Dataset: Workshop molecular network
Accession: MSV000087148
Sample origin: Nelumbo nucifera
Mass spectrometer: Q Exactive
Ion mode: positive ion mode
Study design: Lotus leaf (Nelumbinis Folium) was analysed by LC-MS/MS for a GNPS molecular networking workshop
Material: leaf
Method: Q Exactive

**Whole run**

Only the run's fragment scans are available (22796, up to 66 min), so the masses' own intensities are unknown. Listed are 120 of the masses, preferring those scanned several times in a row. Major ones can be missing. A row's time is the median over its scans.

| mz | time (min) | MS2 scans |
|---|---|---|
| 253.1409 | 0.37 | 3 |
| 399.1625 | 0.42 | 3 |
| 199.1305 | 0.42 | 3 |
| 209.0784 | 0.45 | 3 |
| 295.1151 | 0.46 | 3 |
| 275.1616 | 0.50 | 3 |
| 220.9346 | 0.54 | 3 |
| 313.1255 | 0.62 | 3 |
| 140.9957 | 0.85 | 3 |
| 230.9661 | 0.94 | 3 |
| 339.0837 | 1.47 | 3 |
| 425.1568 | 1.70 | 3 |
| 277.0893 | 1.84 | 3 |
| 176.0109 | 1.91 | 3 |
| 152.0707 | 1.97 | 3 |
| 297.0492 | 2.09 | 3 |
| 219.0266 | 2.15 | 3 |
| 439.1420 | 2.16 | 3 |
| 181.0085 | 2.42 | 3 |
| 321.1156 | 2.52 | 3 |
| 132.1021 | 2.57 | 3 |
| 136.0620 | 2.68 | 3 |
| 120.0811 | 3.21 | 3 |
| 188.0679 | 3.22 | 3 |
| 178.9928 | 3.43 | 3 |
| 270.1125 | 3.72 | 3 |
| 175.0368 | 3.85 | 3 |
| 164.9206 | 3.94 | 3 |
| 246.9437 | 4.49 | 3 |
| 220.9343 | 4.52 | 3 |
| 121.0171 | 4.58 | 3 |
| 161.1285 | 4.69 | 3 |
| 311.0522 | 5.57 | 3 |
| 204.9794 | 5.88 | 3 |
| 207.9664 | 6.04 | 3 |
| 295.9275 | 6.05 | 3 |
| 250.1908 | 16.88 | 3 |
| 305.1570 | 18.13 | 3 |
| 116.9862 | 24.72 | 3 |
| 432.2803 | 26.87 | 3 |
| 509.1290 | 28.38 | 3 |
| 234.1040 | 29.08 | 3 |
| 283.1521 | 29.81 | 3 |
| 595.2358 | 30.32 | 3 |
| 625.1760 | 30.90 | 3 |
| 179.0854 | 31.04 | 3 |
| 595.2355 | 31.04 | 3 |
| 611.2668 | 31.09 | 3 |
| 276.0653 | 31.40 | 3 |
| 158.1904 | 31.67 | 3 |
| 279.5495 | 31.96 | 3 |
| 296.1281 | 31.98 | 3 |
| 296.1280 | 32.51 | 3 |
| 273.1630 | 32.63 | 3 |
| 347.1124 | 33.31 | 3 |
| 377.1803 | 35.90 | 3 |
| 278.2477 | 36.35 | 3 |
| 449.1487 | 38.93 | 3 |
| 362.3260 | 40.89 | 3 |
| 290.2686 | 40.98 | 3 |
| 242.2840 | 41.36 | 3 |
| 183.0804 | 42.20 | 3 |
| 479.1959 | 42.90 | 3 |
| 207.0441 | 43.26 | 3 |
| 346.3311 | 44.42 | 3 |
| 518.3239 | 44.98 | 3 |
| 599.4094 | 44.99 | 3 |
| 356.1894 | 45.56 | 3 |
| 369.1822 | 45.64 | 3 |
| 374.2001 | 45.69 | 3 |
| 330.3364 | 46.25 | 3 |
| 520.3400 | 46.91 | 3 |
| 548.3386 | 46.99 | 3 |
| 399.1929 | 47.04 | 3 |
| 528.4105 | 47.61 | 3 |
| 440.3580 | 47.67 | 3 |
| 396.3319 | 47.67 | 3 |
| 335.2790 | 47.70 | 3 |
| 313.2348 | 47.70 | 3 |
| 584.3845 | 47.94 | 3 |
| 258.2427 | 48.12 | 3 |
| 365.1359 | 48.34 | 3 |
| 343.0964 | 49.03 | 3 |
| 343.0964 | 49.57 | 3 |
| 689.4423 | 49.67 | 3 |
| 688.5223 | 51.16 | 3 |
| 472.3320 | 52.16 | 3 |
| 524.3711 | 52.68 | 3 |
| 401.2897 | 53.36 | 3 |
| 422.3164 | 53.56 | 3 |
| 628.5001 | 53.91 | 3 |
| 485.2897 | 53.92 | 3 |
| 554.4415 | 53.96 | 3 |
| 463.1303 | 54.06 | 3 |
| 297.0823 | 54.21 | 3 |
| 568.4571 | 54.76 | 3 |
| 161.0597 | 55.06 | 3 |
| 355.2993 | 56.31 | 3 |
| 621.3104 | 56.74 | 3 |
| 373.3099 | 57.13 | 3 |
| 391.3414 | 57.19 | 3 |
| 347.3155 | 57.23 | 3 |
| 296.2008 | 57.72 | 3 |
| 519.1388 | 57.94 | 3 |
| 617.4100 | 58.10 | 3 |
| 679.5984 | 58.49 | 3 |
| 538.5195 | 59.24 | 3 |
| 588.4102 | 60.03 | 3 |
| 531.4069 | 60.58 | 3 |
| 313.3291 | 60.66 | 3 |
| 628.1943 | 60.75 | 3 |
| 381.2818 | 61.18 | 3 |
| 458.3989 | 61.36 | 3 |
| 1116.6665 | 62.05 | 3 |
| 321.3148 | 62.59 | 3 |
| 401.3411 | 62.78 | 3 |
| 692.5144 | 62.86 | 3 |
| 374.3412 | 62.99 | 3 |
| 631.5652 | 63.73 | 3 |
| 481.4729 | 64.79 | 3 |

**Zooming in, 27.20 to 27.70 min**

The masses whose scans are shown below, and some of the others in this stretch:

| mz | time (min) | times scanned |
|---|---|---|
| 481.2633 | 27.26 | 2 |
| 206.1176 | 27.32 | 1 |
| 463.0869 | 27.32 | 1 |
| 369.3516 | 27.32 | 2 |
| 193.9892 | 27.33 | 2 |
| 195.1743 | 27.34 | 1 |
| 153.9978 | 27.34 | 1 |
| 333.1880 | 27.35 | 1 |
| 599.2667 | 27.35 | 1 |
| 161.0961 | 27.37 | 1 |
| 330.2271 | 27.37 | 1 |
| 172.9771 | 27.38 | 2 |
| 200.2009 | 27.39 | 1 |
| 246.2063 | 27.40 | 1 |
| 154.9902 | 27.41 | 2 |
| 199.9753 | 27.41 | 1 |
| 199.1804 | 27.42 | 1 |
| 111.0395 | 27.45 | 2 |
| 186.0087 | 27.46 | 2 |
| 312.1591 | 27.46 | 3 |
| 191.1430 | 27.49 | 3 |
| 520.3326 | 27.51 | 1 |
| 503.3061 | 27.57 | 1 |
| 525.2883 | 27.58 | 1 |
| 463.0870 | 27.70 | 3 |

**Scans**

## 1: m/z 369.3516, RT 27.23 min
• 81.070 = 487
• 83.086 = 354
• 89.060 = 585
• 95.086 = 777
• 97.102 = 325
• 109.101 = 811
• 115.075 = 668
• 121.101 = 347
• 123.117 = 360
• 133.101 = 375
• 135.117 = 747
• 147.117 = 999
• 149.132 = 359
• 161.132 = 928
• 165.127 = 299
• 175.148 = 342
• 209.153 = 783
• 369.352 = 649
Tentatively 5-beta-cholestan-3-beta,6-beta-diol, CC(C)CCCC(C)C1CCC2C3CC(O)C4CC(O)CCC4(C)C3CCC12C or a related isomer (C27H48O2, [M+H-2H2O]+). (p = 0.65) Likely class: Steroids and steroid derivatives.

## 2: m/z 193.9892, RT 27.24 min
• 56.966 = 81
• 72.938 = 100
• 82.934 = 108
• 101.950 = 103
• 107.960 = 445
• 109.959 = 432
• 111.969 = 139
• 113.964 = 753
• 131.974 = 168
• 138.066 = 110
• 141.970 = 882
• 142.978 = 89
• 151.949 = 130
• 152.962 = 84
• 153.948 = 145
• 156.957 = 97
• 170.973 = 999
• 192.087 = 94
Reads as inorganic or metal-containing ion. (p = 0.80)

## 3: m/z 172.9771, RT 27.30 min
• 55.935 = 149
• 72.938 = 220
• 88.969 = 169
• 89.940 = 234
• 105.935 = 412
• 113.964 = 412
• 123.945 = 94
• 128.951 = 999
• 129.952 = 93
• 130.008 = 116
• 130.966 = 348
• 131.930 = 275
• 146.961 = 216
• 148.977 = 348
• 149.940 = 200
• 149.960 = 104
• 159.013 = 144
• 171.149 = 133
Reads as inorganic or metal-containing ion. (p = 0.80)

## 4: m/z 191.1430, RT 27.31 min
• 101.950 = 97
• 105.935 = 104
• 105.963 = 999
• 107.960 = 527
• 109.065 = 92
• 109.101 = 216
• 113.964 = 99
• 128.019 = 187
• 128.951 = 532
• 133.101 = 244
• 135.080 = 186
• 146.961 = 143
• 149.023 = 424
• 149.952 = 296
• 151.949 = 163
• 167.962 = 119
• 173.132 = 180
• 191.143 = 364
Fragments: 173.132 C13H17+, 135.080 C9H11O+, 133.101 C10H13+, 109.101 C8H13+, 109.065 C7H9O+. Ion formula probably C13H19O+.

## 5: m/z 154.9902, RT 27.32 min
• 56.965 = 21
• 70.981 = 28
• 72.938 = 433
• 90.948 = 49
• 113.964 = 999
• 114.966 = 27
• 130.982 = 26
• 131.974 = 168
Reads as inorganic or metal-containing ion. (p = 0.80)

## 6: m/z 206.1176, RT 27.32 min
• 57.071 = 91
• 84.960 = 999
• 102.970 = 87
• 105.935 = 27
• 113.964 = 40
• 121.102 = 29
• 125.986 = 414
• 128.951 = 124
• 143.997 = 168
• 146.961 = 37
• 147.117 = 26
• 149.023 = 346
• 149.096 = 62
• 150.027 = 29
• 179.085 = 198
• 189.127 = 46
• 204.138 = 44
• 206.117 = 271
Ion formula C12H16NO2+; adduct and structure open. Possibly formed in the source. Some main peaks are unassigned, so the spectrum may be mixed.

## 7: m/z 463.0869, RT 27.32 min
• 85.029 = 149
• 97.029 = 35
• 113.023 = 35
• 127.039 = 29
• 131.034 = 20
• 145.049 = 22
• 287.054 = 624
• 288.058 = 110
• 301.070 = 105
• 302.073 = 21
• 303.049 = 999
Ion formula C21H19O12+; adduct and structure open. (p = 1.00) Likely class: Flavonoids.

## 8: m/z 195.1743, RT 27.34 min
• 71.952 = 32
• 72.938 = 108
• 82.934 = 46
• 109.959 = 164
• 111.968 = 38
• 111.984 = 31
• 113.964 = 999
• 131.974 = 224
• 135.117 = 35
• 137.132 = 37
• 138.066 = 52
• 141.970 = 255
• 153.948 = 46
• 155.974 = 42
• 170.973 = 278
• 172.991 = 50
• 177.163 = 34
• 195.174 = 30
Ion formula probably C13H23O+. Some main peaks are unassigned, so the spectrum may be mixed.

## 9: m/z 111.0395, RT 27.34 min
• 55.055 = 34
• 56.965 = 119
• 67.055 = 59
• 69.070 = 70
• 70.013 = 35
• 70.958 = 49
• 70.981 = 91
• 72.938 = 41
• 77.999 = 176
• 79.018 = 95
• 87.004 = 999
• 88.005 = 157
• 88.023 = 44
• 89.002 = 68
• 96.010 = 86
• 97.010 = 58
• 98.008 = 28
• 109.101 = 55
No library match. No formula scored well.

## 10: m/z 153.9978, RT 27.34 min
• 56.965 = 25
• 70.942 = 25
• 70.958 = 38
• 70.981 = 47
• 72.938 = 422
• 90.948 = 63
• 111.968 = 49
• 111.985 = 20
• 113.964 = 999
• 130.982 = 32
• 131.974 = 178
Reads as inorganic or metal-containing ion. (p = 0.80)

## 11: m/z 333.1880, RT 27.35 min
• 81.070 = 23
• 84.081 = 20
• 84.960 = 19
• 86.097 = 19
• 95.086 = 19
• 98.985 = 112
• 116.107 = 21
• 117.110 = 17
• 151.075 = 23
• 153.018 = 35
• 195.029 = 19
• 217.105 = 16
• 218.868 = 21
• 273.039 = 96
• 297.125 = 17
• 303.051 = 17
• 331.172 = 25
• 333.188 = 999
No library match. No formula scored well. Small ions: 151.075 C9H11O2+, 116.107 C6H14NO+, 95.086 C7H11+, 84.081 C5H10N+, 81.070 C6H9+. Commonly read as 84.081 (lysine or pipecolate immonium), though other structures fit.

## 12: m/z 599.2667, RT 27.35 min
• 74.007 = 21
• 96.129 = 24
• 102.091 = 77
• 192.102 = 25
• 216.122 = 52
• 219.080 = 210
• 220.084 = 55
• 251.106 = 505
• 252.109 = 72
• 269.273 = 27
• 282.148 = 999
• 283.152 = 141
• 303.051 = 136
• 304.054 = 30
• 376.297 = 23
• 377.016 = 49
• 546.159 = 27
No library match. No formula scored well. Small ions: 102.091 C5H12NO+.

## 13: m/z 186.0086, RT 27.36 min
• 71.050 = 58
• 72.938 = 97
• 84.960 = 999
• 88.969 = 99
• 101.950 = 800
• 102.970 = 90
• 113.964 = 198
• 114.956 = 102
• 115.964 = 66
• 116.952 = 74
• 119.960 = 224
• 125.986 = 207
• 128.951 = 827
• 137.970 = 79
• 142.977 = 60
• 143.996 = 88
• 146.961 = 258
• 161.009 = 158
Reads as inorganic or metal-containing ion. (p = 0.80)

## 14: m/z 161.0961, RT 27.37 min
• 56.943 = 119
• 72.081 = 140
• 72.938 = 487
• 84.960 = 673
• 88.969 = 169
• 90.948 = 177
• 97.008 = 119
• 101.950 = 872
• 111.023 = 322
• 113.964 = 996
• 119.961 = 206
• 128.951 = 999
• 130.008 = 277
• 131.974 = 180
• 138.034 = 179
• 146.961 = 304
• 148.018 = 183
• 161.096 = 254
Ion formula probably C11H13O+. This spectrum alone may not be enough to confirm it. Some main peaks are unassigned, so the spectrum may be mixed.

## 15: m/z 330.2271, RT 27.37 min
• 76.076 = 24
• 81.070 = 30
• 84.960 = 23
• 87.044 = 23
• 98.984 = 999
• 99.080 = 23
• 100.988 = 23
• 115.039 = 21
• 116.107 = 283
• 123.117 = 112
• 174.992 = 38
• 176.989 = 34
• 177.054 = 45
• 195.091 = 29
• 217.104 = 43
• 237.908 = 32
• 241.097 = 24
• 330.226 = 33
Assigned ions: 177.054 C10H9O3+, 123.117 C9H15+, 116.107 C6H14NO+. Ion formula probably C17H32NO5+. Some main peaks are unassigned, so the spectrum may be mixed.

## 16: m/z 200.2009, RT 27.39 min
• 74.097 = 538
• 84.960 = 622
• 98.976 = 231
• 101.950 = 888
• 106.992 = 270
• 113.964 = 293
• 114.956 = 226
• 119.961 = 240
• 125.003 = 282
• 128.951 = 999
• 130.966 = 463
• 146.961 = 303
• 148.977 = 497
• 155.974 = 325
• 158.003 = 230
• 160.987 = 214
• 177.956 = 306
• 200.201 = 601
Likely formula C12H25NO ([M+H]+, ion C12H26NO+). Some main peaks are unassigned, so the spectrum may be mixed.

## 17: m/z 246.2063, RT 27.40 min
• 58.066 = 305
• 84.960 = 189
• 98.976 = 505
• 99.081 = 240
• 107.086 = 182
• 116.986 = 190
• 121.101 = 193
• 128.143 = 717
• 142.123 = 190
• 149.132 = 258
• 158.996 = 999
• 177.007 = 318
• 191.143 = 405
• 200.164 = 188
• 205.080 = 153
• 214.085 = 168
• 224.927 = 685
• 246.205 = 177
Ion formula probably C13H28NO3+. This ion alone may not settle the call.

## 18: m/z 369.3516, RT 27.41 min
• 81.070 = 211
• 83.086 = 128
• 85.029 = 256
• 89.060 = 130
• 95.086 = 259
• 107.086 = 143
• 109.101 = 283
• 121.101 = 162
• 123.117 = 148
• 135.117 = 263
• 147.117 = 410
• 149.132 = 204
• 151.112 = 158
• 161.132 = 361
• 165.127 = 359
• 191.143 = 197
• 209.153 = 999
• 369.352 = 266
Ion formula C27H45+; adduct and structure open. (p = 1.00)

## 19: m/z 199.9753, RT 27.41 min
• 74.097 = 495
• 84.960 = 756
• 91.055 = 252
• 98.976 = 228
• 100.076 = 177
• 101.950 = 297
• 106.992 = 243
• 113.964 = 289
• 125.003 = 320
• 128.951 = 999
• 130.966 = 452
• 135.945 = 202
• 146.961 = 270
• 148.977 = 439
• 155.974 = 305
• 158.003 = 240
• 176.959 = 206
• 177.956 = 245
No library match. No formula scored well.

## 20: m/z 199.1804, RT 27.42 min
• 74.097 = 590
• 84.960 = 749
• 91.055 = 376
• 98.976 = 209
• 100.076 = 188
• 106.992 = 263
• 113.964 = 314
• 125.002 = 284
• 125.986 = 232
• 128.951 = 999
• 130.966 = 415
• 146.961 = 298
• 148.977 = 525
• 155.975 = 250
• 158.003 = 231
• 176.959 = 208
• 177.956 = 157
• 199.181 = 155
Likely formula C11H22N2O ([M+H]+, ion C11H23N2O+). Some main peaks are unassigned, so the spectrum may be mixed.

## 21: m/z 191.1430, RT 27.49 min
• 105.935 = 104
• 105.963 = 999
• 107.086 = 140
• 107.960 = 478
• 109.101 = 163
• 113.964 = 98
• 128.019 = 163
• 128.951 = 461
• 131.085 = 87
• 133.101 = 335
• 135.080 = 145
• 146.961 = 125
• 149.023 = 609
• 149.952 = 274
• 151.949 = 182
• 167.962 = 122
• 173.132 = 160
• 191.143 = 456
Peaks explained: 173.132 C13H17+, 135.080 C9H11O+, 133.101 C10H13+, 109.101 C8H13+. Ion formula probably C13H19O+. Some main peaks are unassigned, so the spectrum may be mixed.

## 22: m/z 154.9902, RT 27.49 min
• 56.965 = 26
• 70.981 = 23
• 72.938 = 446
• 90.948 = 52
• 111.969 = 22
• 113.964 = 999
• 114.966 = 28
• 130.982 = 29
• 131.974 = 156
Reads as inorganic or metal-containing ion. (p = 0.80)

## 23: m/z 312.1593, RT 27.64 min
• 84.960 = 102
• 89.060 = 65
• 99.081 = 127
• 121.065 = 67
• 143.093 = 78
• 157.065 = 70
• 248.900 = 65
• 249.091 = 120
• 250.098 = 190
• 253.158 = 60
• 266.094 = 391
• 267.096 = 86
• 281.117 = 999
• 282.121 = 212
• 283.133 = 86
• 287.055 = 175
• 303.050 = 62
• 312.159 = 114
Fragment formulas: 283.133 C18H19O3+, 281.117 C18H17O3+, 249.091 C17H13O2+, 157.065 C11H9O+, 121.065 C8H9O+, 99.081 C6H11O+. Ion formula C19H22NO3+; adduct and structure open. (p = 1.00)

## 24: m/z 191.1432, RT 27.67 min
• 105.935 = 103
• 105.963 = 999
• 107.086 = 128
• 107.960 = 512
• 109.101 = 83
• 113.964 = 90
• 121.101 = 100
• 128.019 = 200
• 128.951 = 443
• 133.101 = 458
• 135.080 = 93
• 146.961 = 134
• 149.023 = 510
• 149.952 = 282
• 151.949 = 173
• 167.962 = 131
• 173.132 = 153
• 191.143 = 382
Assigned ions: 173.132 C13H17+, 133.101 C10H13+. Ion formula probably C13H19O+. Some main peaks are unassigned, so the spectrum may be mixed.

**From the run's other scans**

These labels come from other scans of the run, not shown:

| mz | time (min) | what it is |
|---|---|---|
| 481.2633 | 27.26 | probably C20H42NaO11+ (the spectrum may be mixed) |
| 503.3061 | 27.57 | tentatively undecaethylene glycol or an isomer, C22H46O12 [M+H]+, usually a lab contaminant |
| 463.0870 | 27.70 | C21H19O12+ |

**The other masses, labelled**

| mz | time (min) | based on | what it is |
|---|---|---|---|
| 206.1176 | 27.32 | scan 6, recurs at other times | probably C12H16NO2+ (the spectrum may be mixed) (perhaps background, or a peak's tail) |
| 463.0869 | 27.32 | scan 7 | C21H19O12+ |
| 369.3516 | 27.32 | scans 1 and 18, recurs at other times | tentatively 5-beta-cholestan-3-beta,6-beta-diol or an isomer, C27H48O2 [M+H-2H2O]+ (perhaps background, or a peak's tail) |
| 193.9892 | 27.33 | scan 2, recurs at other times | probably an inorganic or metal-containing ion (perhaps background, or a peak's tail) |
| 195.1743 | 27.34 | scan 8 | tentatively C13H23O+ (the spectrum may be mixed) |
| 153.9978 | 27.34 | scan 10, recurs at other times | probably an inorganic or metal-containing ion (perhaps background, or a peak's tail) |
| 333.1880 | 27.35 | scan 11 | unknown |
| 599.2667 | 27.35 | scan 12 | unknown |
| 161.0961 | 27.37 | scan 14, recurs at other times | tentatively C11H13O+ (the spectrum may be mixed) (perhaps background, or a peak's tail) |
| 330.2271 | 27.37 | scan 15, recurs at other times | tentatively C17H32NO5+ (the spectrum may be mixed) (perhaps background, or a peak's tail) |
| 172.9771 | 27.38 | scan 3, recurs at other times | probably an inorganic or metal-containing ion (perhaps background, or a peak's tail) |
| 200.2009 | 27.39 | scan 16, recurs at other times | probably C12H25NO [M+H]+ (the spectrum may be mixed) (perhaps background, or a peak's tail) |
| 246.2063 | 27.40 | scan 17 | tentatively C13H28NO3+ |
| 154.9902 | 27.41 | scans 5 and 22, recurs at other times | probably an inorganic or metal-containing ion (perhaps background, or a peak's tail) |
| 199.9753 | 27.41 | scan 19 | unknown |
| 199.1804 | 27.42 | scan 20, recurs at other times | probably C11H22N2O [M+H]+ (the spectrum may be mixed) (perhaps background, or a peak's tail) |
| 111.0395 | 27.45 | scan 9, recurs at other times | unknown (perhaps background, or a peak's tail) |
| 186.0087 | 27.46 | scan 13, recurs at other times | probably an inorganic or metal-containing ion (perhaps background, or a peak's tail) |
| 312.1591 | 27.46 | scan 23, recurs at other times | C19H22NO3+ (perhaps background, or a peak's tail) |
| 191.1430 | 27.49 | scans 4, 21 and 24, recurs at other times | tentatively C13H19O+ (perhaps background, or a peak's tail) |
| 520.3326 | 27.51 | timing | probably [M+NH4]+ of the molecule that gives 503.3061 (tentatively undecaethylene glycol or an isomer), usually a lab contaminant |
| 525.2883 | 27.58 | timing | probably [M+Na]+ of the molecule that gives 503.3061 (tentatively undecaethylene glycol or an isomer), usually a lab contaminant |

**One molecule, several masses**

- At 27.57 min, 3 masses probably come from one molecule, tentatively undecaethylene glycol or an isomer (C22H46O12), usually a lab contaminant: 503.3061 [M+H]+, 525.2883 [M+Na]+ and 520.3326 [M+NH4]+.